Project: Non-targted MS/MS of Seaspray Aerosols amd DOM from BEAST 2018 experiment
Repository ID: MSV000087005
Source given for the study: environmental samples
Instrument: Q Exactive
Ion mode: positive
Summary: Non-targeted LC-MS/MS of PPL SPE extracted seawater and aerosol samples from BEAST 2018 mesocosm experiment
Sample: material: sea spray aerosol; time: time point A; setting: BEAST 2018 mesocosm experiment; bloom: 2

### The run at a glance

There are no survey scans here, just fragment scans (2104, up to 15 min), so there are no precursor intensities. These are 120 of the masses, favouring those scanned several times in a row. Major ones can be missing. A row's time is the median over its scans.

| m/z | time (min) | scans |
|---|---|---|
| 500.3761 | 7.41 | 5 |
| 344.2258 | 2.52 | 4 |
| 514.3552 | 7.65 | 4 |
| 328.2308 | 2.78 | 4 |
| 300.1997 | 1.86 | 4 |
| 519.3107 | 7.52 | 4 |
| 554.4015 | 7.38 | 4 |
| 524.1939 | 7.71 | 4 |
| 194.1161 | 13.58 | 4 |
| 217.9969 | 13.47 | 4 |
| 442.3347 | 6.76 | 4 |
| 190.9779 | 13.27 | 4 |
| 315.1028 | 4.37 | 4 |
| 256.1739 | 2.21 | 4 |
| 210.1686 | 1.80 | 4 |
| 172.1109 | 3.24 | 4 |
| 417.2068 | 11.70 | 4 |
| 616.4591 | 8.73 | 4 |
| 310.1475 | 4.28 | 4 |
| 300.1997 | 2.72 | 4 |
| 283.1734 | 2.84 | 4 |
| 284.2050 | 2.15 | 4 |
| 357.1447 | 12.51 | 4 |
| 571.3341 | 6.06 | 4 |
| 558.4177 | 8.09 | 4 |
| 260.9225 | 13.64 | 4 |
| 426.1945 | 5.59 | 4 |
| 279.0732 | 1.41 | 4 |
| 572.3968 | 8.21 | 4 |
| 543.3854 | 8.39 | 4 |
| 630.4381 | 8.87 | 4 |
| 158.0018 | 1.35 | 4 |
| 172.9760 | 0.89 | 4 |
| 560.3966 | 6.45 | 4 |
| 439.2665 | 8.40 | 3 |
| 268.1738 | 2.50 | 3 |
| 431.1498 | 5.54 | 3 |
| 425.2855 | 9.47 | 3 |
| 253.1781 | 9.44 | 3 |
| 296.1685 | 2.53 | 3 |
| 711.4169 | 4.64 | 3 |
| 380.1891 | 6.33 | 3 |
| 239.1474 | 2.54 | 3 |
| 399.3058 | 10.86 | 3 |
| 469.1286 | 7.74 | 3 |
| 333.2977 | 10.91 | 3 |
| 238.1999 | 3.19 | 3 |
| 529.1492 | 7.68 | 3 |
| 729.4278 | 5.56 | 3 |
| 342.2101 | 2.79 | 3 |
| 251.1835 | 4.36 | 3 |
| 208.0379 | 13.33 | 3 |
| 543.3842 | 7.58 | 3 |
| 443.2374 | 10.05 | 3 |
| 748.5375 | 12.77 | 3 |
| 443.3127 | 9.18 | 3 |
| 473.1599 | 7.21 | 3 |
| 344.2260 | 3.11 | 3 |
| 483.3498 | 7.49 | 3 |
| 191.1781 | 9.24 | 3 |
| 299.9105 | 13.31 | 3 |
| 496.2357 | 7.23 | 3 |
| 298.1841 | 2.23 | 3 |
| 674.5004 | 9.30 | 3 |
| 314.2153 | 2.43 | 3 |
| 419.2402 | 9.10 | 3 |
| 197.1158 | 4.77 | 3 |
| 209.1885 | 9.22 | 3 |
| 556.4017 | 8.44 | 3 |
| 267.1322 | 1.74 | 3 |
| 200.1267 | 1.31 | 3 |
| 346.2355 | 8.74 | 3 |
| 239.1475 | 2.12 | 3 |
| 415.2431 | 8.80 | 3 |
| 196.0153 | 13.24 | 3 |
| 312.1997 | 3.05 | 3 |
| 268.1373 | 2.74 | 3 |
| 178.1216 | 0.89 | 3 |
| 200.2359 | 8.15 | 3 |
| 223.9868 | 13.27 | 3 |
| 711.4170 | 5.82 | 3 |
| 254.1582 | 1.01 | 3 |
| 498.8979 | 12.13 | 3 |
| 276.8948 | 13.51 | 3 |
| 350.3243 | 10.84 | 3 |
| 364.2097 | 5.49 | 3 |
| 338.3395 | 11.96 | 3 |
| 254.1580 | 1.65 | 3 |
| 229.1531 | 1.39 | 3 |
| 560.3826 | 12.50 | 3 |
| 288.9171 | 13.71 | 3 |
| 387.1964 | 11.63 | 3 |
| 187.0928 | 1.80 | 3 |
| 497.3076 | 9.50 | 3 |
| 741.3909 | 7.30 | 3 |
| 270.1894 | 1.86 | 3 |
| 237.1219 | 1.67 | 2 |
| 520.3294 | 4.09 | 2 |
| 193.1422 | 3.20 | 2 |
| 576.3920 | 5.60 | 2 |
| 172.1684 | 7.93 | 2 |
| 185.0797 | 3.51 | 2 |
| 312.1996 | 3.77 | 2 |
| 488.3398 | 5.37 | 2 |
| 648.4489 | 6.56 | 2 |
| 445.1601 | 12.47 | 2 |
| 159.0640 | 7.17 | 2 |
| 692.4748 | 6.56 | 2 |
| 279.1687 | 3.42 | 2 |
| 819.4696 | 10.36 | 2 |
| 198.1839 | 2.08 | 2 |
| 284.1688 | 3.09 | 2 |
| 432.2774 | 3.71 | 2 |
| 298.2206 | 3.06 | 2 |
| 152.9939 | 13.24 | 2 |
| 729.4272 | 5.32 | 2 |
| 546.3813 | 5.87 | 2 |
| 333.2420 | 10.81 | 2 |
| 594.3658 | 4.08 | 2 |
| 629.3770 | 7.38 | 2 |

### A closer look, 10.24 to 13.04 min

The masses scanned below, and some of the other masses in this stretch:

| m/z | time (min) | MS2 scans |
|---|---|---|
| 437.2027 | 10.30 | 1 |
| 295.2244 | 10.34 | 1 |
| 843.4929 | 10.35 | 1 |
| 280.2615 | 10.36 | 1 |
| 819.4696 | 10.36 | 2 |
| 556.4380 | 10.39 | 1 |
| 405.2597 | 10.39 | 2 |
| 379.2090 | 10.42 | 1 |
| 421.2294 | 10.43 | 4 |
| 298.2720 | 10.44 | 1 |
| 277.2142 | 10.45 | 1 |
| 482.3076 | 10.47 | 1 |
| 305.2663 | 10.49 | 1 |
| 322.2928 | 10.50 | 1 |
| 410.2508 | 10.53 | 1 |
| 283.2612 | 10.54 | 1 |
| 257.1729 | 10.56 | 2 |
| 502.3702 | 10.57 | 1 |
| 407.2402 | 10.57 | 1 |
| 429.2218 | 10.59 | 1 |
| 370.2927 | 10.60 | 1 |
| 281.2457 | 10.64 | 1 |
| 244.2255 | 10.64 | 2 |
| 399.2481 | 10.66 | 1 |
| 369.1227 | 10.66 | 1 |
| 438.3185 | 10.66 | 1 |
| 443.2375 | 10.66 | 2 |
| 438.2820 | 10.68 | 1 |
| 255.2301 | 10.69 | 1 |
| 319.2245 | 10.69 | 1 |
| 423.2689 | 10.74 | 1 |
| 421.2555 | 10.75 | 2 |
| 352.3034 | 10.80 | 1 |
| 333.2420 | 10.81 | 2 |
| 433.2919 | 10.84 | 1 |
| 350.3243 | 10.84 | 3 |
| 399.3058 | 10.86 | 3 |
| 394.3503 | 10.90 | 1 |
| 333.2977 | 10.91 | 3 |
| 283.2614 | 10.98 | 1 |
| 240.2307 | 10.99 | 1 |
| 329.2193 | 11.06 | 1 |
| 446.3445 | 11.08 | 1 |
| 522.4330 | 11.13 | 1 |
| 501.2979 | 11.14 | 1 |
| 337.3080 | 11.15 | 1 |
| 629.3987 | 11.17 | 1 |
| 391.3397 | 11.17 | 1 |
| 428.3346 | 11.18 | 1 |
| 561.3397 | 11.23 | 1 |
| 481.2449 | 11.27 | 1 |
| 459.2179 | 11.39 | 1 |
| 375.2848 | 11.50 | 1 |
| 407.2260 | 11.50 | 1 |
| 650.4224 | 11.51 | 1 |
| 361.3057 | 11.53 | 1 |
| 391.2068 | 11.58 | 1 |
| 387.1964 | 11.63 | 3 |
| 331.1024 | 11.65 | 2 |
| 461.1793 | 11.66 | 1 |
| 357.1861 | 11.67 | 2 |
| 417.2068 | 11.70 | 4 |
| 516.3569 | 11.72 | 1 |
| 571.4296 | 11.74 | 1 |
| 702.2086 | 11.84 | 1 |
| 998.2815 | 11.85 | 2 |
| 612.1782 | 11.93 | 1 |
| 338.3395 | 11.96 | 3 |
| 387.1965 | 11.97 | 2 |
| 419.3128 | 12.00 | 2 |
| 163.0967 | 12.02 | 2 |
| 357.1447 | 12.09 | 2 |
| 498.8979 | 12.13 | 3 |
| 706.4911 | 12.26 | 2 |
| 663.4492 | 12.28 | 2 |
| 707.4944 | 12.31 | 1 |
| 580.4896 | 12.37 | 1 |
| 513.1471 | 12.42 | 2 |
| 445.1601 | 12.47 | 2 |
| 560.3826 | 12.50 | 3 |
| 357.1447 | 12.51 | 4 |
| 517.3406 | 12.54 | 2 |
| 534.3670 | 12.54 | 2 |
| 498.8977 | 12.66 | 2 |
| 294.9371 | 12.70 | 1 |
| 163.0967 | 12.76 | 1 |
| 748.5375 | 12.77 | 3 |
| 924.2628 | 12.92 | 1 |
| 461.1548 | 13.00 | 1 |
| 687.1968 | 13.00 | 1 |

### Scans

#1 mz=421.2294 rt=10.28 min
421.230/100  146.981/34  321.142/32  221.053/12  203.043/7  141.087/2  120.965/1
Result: The ion is C18H39NaO7P+. Estimated probability 1.00. Likely class: Organic phosphoric acids and derivatives.
Peak assignments:
  m/z 141.087 C6H14NaO2+
  m/z 146.981 C2H5NaO4P+
  m/z 203.043 C6H13NaO4P+
  m/z 221.053 C6H15NaO5P+
  m/z 321.142 C12H27NaO6P+
  m/z 421.230 precursor

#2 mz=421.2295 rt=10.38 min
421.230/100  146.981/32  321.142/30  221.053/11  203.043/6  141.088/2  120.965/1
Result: The ion is C18H39NaO7P+. Estimated probability 1.00. Likely class: Organic phosphoric acids and derivatives.
Peak assignments:
  m/z 141.088 C6H14NaO2+
  m/z 146.981 C2H5NaO4P+
  m/z 203.043 C6H13NaO4P+
  m/z 221.053 C6H15NaO5P+
  m/z 321.142 C12H27NaO6P+
  m/z 421.230 precursor

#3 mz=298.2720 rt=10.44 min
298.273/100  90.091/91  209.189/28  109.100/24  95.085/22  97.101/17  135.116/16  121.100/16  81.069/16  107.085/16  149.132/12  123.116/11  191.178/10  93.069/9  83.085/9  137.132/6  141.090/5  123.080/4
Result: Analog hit: FA 14:1 amide of valine | [M+H]+ | delta -27.9949 | -CO. Likely C18H35NO2, observed as [M+H]+. The link is tentative.
Peak assignments:
  m/z 81.069 C6H9+
  m/z 83.085 C6H11+
  m/z 90.091 C4H12NO+
  m/z 93.069 C7H9+
  m/z 95.085 C7H11+
  m/z 97.101 C7H13+
  m/z 107.085 C8H11+
  m/z 109.100 C8H13+
  m/z 121.100 C9H13+
  m/z 123.116 C9H15+
  m/z 135.116 C10H15+
  m/z 149.132 C11H17+
  m/z 209.189 C14H25O+ (C4H11NO lost)
  m/z 298.273 precursor

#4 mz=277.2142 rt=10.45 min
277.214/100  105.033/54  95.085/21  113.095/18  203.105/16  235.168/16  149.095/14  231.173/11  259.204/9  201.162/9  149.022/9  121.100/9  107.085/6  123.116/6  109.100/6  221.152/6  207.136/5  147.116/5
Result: The ion is C18H29O2+. May be an in-source fragment. Estimated probability 1.00.
Peak assignments:
  m/z 95.085 C7H11+
  m/z 105.033 C7H5O+
  m/z 107.085 C8H11+
  m/z 109.100 C8H13+
  m/z 113.095 C7H13O+
  m/z 121.100 C9H13+
  m/z 123.116 C9H15+
  m/z 147.116 C11H15+
  m/z 149.095 C10H13O+
  m/z 201.162 C15H21+ (C3H8O2 lost)
  m/z 207.136 C13H19O2+ (C5H10 lost)
  m/z 221.152 C14H21O2+ (C4H8 lost)
  m/z 231.173 C16H23O+ (C2H6O lost)
  m/z 235.168 C15H23O2+ (C3H6 lost)
  m/z 259.204 C18H27O+ (H2O lost)
  m/z 277.214 precursor

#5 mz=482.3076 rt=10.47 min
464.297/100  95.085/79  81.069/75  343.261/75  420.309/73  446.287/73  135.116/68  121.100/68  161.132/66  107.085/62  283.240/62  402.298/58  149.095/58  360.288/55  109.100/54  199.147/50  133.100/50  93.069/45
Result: The ion is C26H44NO7+. Estimated probability 0.93.
Peak assignments:
  m/z 81.069 C6H9+
  m/z 93.069 C7H9+
  m/z 95.085 C7H11+
  m/z 107.085 C8H11+
  m/z 109.100 C8H13+
  m/z 121.100 C9H13+
  m/z 133.100 C10H13+
  m/z 135.116 C10H15+
  m/z 149.095 C10H13O+
  m/z 161.132 C12H17+
  m/z 199.147 C15H19+
  m/z 283.240 C21H31+
  m/z 343.261 C23H35O2+
  m/z 360.288 C23H38NO2+
  m/z 402.298 C25H40NO3+ (CH4O4 lost)
  m/z 420.309 C25H42NO4+ (CH2O3 lost)
  m/z 446.287 C26H40NO5+ (2 H2O lost)
  m/z 464.297 C26H42NO6+ (H2O lost)

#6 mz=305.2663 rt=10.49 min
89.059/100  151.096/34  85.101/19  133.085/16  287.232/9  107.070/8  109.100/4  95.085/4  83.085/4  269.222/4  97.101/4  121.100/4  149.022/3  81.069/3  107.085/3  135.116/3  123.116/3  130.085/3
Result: Tentatively 2-[2-(2-undecoxyethoxy)ethoxy]ethanol, CCCCCCCCCCCOCCOCCOCCO or a related isomer (C17H36O4, [M+H]+). Estimated probability 0.69. Likely class: Organooxygen compounds.
Peak assignments:
  m/z 83.085 C6H11+
  m/z 85.101 C6H13+
  m/z 95.085 C7H11+
  m/z 107.070 C4H11O3+
  m/z 109.100 C8H13+
  m/z 151.096 C6H15O4+

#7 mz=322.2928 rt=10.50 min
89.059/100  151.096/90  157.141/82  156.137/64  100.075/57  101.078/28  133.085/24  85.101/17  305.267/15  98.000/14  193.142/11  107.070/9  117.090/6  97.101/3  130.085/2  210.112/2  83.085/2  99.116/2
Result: Appears at about the same time as scan 6, and the two masses fit one molecule, C17H36O4, as [M+H]+ there and [M+NH4]+ here. That would make the ion C17H40NO4+.
Peak assignments:
  m/z 85.101 C6H13+
  m/z 107.070 C4H11O3+
  m/z 117.090 C6H13O2+
  m/z 151.096 C6H15O4+
  m/z 156.137 C9H18NO+
  m/z 193.142 C9H21O4+
  m/z 305.267 C17H37O4+ (NH3 lost)

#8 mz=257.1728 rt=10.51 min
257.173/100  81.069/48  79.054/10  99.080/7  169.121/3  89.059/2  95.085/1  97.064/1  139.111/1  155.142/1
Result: The ion is C14H25O4+. Estimated probability 0.98.
Peak assignments:
  m/z 79.054 C6H7+
  m/z 81.069 C6H9+
  m/z 99.080 C6H11O+
  m/z 169.121 C10H17O2+ (C4H8O2 lost)
  m/z 257.173 precursor

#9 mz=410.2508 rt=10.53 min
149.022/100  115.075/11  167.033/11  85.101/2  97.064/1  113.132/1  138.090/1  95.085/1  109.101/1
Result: The ion is C22H36NO6+. Estimated probability 1.00.
Peak assignments:
  m/z 115.075 C6H11O2+
  m/z 149.022 C8H5O3+
  m/z 167.033 C8H7O4+

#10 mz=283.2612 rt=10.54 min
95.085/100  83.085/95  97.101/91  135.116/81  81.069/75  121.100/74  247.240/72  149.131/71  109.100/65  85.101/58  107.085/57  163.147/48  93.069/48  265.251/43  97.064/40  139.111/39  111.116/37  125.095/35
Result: The ion is C18H35O2+. Estimated probability 1.00.
Peak assignments:
  m/z 81.069 C6H9+
  m/z 83.085 C6H11+
  m/z 85.101 C6H13+
  m/z 93.069 C7H9+
  m/z 95.085 C7H11+
  m/z 97.064 C6H9O+
  m/z 97.101 C7H13+
  m/z 107.085 C8H11+
  m/z 109.100 C8H13+
  m/z 111.116 C8H15+
  m/z 121.100 C9H13+
  m/z 125.095 C8H13O+
  m/z 135.116 C10H15+
  m/z 139.111 C9H15O+
  m/z 149.131 C11H17+
  m/z 247.240 C18H31+ (2 H2O lost)
  m/z 265.251 C18H33O+ (H2O lost)

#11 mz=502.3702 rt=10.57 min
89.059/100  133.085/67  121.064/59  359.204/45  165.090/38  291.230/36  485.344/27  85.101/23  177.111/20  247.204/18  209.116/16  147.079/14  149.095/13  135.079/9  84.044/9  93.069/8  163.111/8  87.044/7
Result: The ion is C27H52NO7+. Estimated probability 1.00. Likely class: Benzene and substituted derivatives.
Peak assignments:
  m/z 85.101 C6H13+
  m/z 87.044 C4H7O2+
  m/z 93.069 C7H9+
  m/z 121.064 C8H9O+
  m/z 135.079 C9H11O+
  m/z 147.079 C10H11O+
  m/z 149.095 C10H13O+
  m/z 163.111 C11H15O+
  m/z 165.090 C10H13O2+
  m/z 209.116 C12H17O3+
  m/z 247.204 C17H27O+
  m/z 359.204 C18H31O7+
  m/z 485.344 C27H49O7+ (NH3 lost)

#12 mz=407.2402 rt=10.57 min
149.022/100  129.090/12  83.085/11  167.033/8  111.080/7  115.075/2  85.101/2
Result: C23H35O6+; most likely C23H34O6 as [M+H]+. No structure assigned. Estimated probability 0.99.
Peak assignments:
  m/z 83.085 C6H11+
  m/z 111.080 C7H11O+
  m/z 129.090 C7H13O2+
  m/z 149.022 C8H5O3+
  m/z 167.033 C8H7O4+

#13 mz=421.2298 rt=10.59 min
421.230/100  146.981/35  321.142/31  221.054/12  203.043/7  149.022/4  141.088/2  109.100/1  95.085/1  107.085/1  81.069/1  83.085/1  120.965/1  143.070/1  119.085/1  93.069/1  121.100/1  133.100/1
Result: C18H39NaO7P+; most likely C18H39O7P as [M+Na]+. No structure assigned. Estimated probability 0.99. Likely class: Organic phosphoric acids and derivatives.
Ranked candidates for C18H39O7P [M+Na]+:
  Tri(butoxyethyl)phosphate, CCCCOCCOP(=O)(OCCOCCCC)OCCOCCCC (17%)
  other (83%)
Peak assignments:
  m/z 141.088 C6H14NaO2+
  m/z 146.981 C2H5NaO4P+
  m/z 203.043 C6H13NaO4P+
  m/z 221.054 C6H15NaO5P+
  m/z 321.142 C12H27NaO6P+
  m/z 421.230 precursor

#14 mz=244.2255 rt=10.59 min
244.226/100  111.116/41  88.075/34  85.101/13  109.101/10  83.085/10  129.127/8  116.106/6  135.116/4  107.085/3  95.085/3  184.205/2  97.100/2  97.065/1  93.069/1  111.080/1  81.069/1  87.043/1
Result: The ion is C14H30NO2+. Estimated probability 0.98.
Peak assignments:
  m/z 83.085 C6H11+
  m/z 85.101 C6H13+
  m/z 88.075 C4H10NO+
  m/z 95.085 C7H11+
  m/z 97.100 C7H13+
  m/z 107.085 C8H11+
  m/z 109.101 C8H13+
  m/z 111.116 C8H15+
  m/z 116.106 C6H14NO+
  m/z 129.127 C8H17O+
  m/z 184.205 C12H26N+ (C2H4O2 lost)
  m/z 244.226 precursor

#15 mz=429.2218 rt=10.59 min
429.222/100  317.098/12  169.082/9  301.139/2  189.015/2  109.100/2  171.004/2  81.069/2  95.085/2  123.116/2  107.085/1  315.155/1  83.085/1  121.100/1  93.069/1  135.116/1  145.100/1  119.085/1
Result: Appears at about the same time as scan 12, and the two masses fit one molecule, C23H34O6, as [M+H]+ there and [M+Na]+ here. That would make the ion C23H34NaO6+.
Peak assignments:
  m/z 81.069 C6H9+
  m/z 83.085 C6H11+
  m/z 93.069 C7H9+
  m/z 95.085 C7H11+
  m/z 107.085 C8H11+
  m/z 109.100 C8H13+
  m/z 119.085 C9H11+
  m/z 121.100 C9H13+
  m/z 123.116 C9H15+
  m/z 135.116 C10H15+
  m/z 145.100 C11H13+
  m/z 169.082 C7H14NaO3+
  m/z 189.015 C8H6NaO4+
  m/z 301.139 C16H22NaO4+
  m/z 315.155 C17H24NaO4+
  m/z 317.098 C15H18NaO6+
  m/z 429.222 precursor

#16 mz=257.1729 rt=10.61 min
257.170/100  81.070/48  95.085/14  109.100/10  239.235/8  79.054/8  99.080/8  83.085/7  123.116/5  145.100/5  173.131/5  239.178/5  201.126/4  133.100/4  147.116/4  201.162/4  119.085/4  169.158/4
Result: Ranked ion formulas (unconfirmed): C14H25O4+ 0.72. Assuming C14H25O4+: fragments: 173.131 C13H17+, 169.158 C11H21O+, 147.116 C11H15+, 145.100 C11H13+, 133.100 C10H13+, 123.116 C9H15+, 119.085 C9H11+, 109.100 C8H13+, 99.080 C6H11O+, 95.085 C7H11+, 83.085 C6H11+, 81.070 C6H9+, 79.054 C6H7+.

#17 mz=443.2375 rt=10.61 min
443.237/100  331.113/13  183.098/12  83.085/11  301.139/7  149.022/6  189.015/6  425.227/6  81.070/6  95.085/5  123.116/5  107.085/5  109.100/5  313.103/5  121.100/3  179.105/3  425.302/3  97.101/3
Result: C24H36NaO6+; most likely C24H36O6 as [M+Na]+. No structure assigned. Estimated probability 0.99.
Peak assignments:
  m/z 81.070 C6H9+
  m/z 83.085 C6H11+
  m/z 95.085 C7H11+
  m/z 97.101 C7H13+
  m/z 107.085 C8H11+
  m/z 109.100 C8H13+
  m/z 121.100 C9H13+
  m/z 123.116 C9H15+
  m/z 149.022 C8H5O3+
  m/z 179.105 C11H15O2+
  m/z 183.098 C8H16NaO3+
  m/z 189.015 C8H6NaO4+
  m/z 301.139 C16H22NaO4+
  m/z 313.103 C16H18NaO5+
  m/z 331.113 C16H20NaO6+
  m/z 425.227 C24H34NaO5+ (H2O lost)
  m/z 443.237 precursor

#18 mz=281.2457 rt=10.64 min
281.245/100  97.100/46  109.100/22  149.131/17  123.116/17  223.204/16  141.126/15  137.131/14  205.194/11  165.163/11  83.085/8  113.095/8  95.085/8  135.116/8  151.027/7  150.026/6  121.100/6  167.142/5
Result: The ion is C18H33O2+. Estimated probability 1.00.
Peak assignments:
  m/z 83.085 C6H11+
  m/z 95.085 C7H11+
  m/z 97.100 C7H13+
  m/z 109.100 C8H13+
  m/z 113.095 C7H13O+
  m/z 121.100 C9H13+
  m/z 123.116 C9H15+
  m/z 135.116 C10H15+
  m/z 137.131 C10H17+
  m/z 141.126 C9H17O+
  m/z 149.131 C11H17+
  m/z 165.163 C12H21+
  m/z 167.142 C11H19O+
  m/z 205.194 C15H25+ (C3H8O2 lost)
  m/z 223.204 C15H27O+ (C3H6O lost)
  m/z 281.245 precursor

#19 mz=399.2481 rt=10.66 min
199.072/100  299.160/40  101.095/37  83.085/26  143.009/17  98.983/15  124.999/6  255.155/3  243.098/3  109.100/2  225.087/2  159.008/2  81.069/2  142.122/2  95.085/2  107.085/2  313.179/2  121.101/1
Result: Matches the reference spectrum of Tri(butoxyethyl)phosphate. Formula C18H39O7P, ion [M+H]+, structure C(C)CCOCCOP(=O)(OCCOCCCC)OCCOCCCC. Stereochemistry is not determined. Compound class: Organic acids and derivatives / Organic phosphoric acids and derivatives.
Peak assignments:
  m/z 83.085 C6H11+
  m/z 98.983 H4O4P+
  m/z 101.095 C6H13O+ (piece *CCOCCCC)
  m/z 124.999 C2H6O4P+
  m/z 143.009 C2H8O5P+
  m/z 199.072 C6H16O5P+
  m/z 225.087 C8H18O5P+
  m/z 243.098 C8H20O6P+
  m/z 299.160 C12H28O6P+ (piece *OP(=O)(OCCOCCCC)OCCOCCCC)

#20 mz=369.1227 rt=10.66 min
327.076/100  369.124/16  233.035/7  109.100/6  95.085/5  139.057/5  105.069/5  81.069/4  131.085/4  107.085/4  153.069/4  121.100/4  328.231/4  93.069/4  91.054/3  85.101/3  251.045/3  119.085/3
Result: C21H22O4P+; most likely C21H21O4P as [M+H]+. No structure assigned. Estimated probability 0.98.
Ranked candidates for C21H21O4P [M+H]+:
  2-Isopropylphenyl diphenyl phosphate, CC(C)c1ccccc1OP(=O)(Oc1ccccc1)Oc1ccccc1 (25%)
  diphenyl (4-propan-2-ylphenyl) phosphate, CC(C)c1ccc(OP(=O)(Oc2ccccc2)Oc2ccccc2)cc1 (11%)
  diphenyl (3-propan-2-ylphenyl) phosphate, CC(C)c1cccc(OP(=O)(Oc2ccccc2)Oc2ccccc2)c1 (3%)
  other (61%)
Peak assignments:
  m/z 81.069 C6H9+
  m/z 95.085 C7H11+
  m/z 105.069 C8H9+
  m/z 107.085 C8H11+
  m/z 109.100 C8H13+
  m/z 131.085 C10H11+
  m/z 233.035 C12H10O3P+
  m/z 327.076 C18H16O4P+ (C3H6 lost)
  m/z 369.124 precursor

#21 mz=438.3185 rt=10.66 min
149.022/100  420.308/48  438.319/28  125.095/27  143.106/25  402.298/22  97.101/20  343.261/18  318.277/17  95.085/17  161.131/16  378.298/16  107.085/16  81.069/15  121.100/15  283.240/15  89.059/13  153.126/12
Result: The ion is C25H44NO5+. Estimated probability 0.94.
Peak assignments:
  m/z 81.069 C6H9+
  m/z 95.085 C7H11+
  m/z 97.101 C7H13+
  m/z 107.085 C8H11+
  m/z 121.100 C9H13+
  m/z 125.095 C8H13O+
  m/z 143.106 C8H15O2+
  m/z 149.022 C8H5O3+
  m/z 153.126 C10H17O+
  m/z 161.131 C12H17+
  m/z 318.277 C21H36NO+
  m/z 343.261 C23H35O2+
  m/z 378.298 C23H40NO3+ (C2H4O2 lost)
  m/z 402.298 C25H40NO3+ (2 H2O lost)
  m/z 420.308 C25H42NO4+ (H2O lost)
  m/z 438.319 precursor

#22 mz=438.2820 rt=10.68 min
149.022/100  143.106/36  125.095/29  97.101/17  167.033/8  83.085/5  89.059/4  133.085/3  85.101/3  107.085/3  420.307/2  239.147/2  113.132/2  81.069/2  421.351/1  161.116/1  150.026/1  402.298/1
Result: Comes out with scan 17, and the two masses fit one molecule, C24H36O6, as [M+Na]+ there and [M+NH4]+ here. That would make the ion C24H40NO6+.
Peak assignments:
  m/z 83.085 C6H11+
  m/z 97.101 C7H13+
  m/z 125.095 C8H13O+
  m/z 143.106 C8H15O2+
  m/z 149.022 C8H5O3+
  m/z 167.033 C8H7O4+

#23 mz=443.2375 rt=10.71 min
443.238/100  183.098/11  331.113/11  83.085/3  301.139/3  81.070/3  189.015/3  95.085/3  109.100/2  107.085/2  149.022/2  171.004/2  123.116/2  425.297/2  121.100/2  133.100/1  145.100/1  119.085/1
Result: C24H36NaO6+; most likely C24H36O6 as [M+Na]+. No structure assigned. Estimated probability 0.93. Likely class: Benzene and substituted derivatives.
Peak assignments:
  m/z 81.070 C6H9+
  m/z 83.085 C6H11+
  m/z 95.085 C7H11+
  m/z 107.085 C8H11+
  m/z 109.100 C8H13+
  m/z 119.085 C9H11+
  m/z 121.100 C9H13+
  m/z 123.116 C9H15+
  m/z 133.100 C10H13+
  m/z 145.100 C11H13+
  m/z 149.022 C8H5O3+
  m/z 183.098 C8H16NaO3+
  m/z 189.015 C8H6NaO4+
  m/z 301.139 C16H22NaO4+
  m/z 331.113 C16H20NaO6+
  m/z 443.238 precursor

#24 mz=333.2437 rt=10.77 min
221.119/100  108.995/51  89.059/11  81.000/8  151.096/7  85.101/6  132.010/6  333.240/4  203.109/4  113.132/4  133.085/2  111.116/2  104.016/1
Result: Tentative composition C18H37O3S+. The call may need more than this one scan. Estimated probability 0.55.
Peak assignments:
  m/z 81.000 CH5O2S+
  m/z 85.101 C6H13+
  m/z 108.995 C2H5O3S+
  m/z 221.119 C10H21O3S+
  m/z 333.240 precursor

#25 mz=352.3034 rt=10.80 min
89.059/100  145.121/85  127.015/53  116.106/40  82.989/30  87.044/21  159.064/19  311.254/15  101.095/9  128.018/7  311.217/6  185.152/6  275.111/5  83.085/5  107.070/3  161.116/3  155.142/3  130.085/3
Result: Small ions: 145.121 C8H17O2+, 116.106 C6H14NO+, 101.095 C6H13O+, 89.059 C4H9O2+, 87.044 C4H7O2+.

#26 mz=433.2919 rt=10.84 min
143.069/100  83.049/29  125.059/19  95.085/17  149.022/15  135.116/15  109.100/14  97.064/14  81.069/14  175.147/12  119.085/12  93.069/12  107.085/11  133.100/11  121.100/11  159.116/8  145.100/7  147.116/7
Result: The ion is C26H41O5+. Estimated probability 1.00.
Peak assignments:
  m/z 81.069 C6H9+
  m/z 83.049 C5H7O+
  m/z 93.069 C7H9+
  m/z 95.085 C7H11+
  m/z 97.064 C6H9O+
  m/z 107.085 C8H11+
  m/z 109.100 C8H13+
  m/z 119.085 C9H11+
  m/z 121.100 C9H13+
  m/z 125.059 C7H9O2+
  m/z 133.100 C10H13+
  m/z 135.116 C10H15+
  m/z 143.069 C7H11O3+
  m/z 145.100 C11H13+
  m/z 147.116 C11H15+
  m/z 149.022 C8H5O3+
  m/z 159.116 C12H15+
  m/z 175.147 C13H19+

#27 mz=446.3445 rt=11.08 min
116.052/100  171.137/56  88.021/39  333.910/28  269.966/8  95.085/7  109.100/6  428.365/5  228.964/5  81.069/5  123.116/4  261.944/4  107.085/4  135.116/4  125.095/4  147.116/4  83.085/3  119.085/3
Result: Small ions: 171.137 C10H19O2+, 109.100 C8H13+, 95.085 C7H11+.

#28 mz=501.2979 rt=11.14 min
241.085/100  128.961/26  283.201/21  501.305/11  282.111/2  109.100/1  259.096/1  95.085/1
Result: Ranked ion formulas (unconfirmed): C28H46NaO4S+ 0.13.

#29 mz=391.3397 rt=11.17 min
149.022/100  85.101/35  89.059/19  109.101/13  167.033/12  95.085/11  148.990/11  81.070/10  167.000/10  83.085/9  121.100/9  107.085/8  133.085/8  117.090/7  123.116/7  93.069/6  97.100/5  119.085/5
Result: C22H47O5+; most likely C22H46O5 as [M+H]+. No structure assigned.

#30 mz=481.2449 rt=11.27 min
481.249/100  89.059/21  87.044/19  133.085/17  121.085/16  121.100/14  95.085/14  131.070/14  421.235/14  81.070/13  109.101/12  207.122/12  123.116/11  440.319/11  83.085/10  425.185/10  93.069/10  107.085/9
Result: Ranked ion formulas (unconfirmed): C23H37N4O5S+ 0.19. Small ions: 133.085 C6H13O3+, 131.070 C6H11O3+, 123.116 C9H15+, 121.100 C9H13+, 121.085 C5H13O3+, 109.101 C8H13+, 107.085 C8H11+, 95.085 C7H11+, 93.069 C7H9+, 89.059 C4H9O2+, 87.044 C4H7O2+, 83.085 C6H11+, 81.070 C6H9+.

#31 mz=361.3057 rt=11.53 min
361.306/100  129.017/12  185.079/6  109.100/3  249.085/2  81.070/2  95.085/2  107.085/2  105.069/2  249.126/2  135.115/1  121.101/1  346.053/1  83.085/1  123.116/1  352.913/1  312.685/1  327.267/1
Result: Small ions: 129.017 C5H5O4+, 123.116 C9H15+, 121.101 C9H13+, 109.100 C8H13+, 107.085 C8H11+, 105.069 C8H9+, 95.085 C7H11+, 83.085 C6H11+, 81.070 C6H9+.

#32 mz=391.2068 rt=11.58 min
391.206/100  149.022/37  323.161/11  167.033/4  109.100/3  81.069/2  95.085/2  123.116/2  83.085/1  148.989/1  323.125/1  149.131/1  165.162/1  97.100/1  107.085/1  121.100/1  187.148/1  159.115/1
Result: Tentative composition C20H32NaO6+. Estimated probability 0.67.
Peak assignments:
  m/z 81.069 C6H9+
  m/z 83.085 C6H11+
  m/z 95.085 C7H11+
  m/z 109.100 C8H13+
  m/z 123.116 C9H15+
  m/z 149.022 C8H5O3+
  m/z 167.033 C8H7O4+
  m/z 391.206 precursor

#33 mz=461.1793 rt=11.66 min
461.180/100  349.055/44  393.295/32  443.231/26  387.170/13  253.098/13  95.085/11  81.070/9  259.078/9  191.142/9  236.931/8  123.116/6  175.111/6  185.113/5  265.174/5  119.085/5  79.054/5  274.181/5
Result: Small ions: 123.116 C9H15+, 119.085 C9H11+, 95.085 C7H11+, 81.070 C6H9+, 79.054 C6H7+.

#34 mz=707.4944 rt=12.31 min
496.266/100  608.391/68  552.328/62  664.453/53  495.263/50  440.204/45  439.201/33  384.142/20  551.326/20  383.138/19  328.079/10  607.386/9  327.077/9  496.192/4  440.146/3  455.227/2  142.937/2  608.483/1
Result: Ranked ion formulas (unconfirmed): C43H67N2O6+ 0.46.

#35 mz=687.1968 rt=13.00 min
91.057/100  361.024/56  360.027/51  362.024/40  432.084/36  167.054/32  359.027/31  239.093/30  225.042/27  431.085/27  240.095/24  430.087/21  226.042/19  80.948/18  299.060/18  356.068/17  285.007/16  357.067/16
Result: No confident match or formula.

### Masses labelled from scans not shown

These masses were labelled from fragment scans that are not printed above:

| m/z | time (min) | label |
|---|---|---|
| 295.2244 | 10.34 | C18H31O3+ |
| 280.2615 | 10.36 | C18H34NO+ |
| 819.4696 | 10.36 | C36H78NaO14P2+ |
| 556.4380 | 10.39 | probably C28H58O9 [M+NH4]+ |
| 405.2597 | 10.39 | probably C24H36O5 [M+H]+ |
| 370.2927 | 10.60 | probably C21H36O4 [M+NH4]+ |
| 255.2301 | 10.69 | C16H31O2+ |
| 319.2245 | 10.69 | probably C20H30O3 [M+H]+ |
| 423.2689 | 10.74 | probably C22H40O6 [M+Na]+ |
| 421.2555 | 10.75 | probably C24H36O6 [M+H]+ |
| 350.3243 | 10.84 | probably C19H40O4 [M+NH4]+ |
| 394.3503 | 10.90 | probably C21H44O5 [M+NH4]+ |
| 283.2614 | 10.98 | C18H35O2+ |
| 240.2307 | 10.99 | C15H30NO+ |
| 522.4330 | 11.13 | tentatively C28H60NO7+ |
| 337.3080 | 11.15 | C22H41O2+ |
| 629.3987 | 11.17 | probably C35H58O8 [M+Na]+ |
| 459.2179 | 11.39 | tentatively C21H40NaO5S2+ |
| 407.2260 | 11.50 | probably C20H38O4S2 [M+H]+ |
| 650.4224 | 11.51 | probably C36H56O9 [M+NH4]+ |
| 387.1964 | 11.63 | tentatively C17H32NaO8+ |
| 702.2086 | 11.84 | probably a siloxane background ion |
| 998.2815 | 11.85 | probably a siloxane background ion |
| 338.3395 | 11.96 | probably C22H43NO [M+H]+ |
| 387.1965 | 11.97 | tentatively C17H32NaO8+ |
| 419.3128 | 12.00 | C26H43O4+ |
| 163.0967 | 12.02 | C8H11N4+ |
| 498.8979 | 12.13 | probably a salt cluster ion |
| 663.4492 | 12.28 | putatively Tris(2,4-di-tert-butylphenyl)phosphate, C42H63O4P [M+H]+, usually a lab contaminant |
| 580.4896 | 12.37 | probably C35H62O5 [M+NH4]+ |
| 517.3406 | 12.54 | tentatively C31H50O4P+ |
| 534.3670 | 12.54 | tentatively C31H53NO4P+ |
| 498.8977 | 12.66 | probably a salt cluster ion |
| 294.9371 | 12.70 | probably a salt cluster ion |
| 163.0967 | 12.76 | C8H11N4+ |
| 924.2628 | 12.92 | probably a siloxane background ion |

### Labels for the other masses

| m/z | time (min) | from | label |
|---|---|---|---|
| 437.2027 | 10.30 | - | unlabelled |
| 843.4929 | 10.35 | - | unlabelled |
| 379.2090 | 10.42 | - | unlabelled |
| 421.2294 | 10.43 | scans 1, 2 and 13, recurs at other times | probably C18H39O7P [M+Na]+ (perhaps background, or a peak's tail) |
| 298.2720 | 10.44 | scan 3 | probably C18H35NO2 [M+H]+ |
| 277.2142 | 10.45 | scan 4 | C18H29O2+ |
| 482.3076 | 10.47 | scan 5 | C26H44NO7+ |
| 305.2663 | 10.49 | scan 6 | tentatively 2-[2-(2-undecoxyethoxy)ethoxy]ethanol or an isomer, C17H36O4 [M+H]+, usually a lab contaminant |
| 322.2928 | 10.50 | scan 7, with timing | probably [M+NH4]+ of the molecule that gives 305.2663 (tentatively 2-[2-(2-undecoxyethoxy)ethoxy]ethanol or an isomer), usually a lab contaminant |
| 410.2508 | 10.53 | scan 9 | C22H36NO6+ |
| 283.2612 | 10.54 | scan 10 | C18H35O2+ |
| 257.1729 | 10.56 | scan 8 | C14H25O4+ |
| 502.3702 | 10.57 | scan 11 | C27H52NO7+ |
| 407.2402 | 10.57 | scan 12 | probably C23H34O6 [M+H]+ |
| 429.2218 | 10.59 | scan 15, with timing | probably [M+Na]+ of the molecule that gives 407.2402 (C23H34O6) |
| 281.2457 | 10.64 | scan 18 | C18H33O2+ |
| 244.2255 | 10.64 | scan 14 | C14H30NO2+ |
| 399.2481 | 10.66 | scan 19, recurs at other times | putatively Tri(butoxyethyl)phosphate, C18H39O7P [M+H]+, usually a lab contaminant (perhaps background, or a peak's tail) |
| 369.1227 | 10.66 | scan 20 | probably C21H21O4P [M+H]+ |
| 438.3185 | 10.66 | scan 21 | C25H44NO5+ |
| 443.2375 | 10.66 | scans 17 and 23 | probably C24H36O6 [M+Na]+ |
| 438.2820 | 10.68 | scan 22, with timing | probably [M+NH4]+ of the molecule that gives 443.2375 (C24H36O6) |
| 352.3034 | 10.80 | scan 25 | unlabelled |
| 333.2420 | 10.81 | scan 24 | tentatively C18H37O3S+ |
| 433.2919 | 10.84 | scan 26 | C26H41O5+ |
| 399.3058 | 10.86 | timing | probably [M+Na]+ of the molecule that gives 394.3503 (C21H44O5) |
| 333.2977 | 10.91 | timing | probably [M+H]+ of the molecule that gives 350.3243 (C19H40O4) |
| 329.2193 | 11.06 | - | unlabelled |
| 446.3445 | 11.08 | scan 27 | unlabelled |
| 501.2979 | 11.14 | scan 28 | unlabelled |
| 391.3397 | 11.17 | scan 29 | probably C22H46O5 [M+H]+ |
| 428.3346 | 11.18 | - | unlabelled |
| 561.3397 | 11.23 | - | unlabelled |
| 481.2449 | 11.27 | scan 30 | unlabelled |
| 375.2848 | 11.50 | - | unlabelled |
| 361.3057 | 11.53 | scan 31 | unlabelled |
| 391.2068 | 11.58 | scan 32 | tentatively C20H32NaO6+ |
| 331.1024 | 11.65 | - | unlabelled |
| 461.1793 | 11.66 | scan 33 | unlabelled |
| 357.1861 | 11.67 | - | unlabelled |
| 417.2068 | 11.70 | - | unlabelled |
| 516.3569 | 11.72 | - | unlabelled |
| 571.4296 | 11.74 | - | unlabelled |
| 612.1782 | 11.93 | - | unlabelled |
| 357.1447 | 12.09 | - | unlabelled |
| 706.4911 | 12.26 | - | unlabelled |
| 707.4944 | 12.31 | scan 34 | unlabelled |
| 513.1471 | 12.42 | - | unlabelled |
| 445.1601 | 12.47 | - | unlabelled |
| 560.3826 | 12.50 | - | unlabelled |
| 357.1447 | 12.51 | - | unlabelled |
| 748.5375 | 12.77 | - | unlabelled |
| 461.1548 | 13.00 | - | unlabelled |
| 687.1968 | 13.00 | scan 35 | unlabelled |

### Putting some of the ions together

- At 10.49 min, 2 masses probably come from one molecule, tentatively 2-[2-(2-undecoxyethoxy)ethoxy]ethanol or an isomer (C17H36O4), usually a lab contaminant: 305.2663 [M+H]+ and 322.2928 [M+NH4]+.
- At 10.57 min, 2 masses probably come from one molecule, C23H34O6: 407.2402 [M+H]+ and 429.2218 [M+Na]+.
- At 10.66 min, 2 masses probably come from one molecule, C24H36O6: 443.2375 [M+Na]+ and 438.2820 [M+NH4]+.
- At 10.84 min, 2 masses probably come from one molecule, C19H40O4: 350.3243 [M+NH4]+ and 333.2977 [M+H]+.
- At 10.90 min, 2 masses probably come from one molecule, C21H44O5: 394.3503 [M+NH4]+ and 399.3058 [M+Na]+.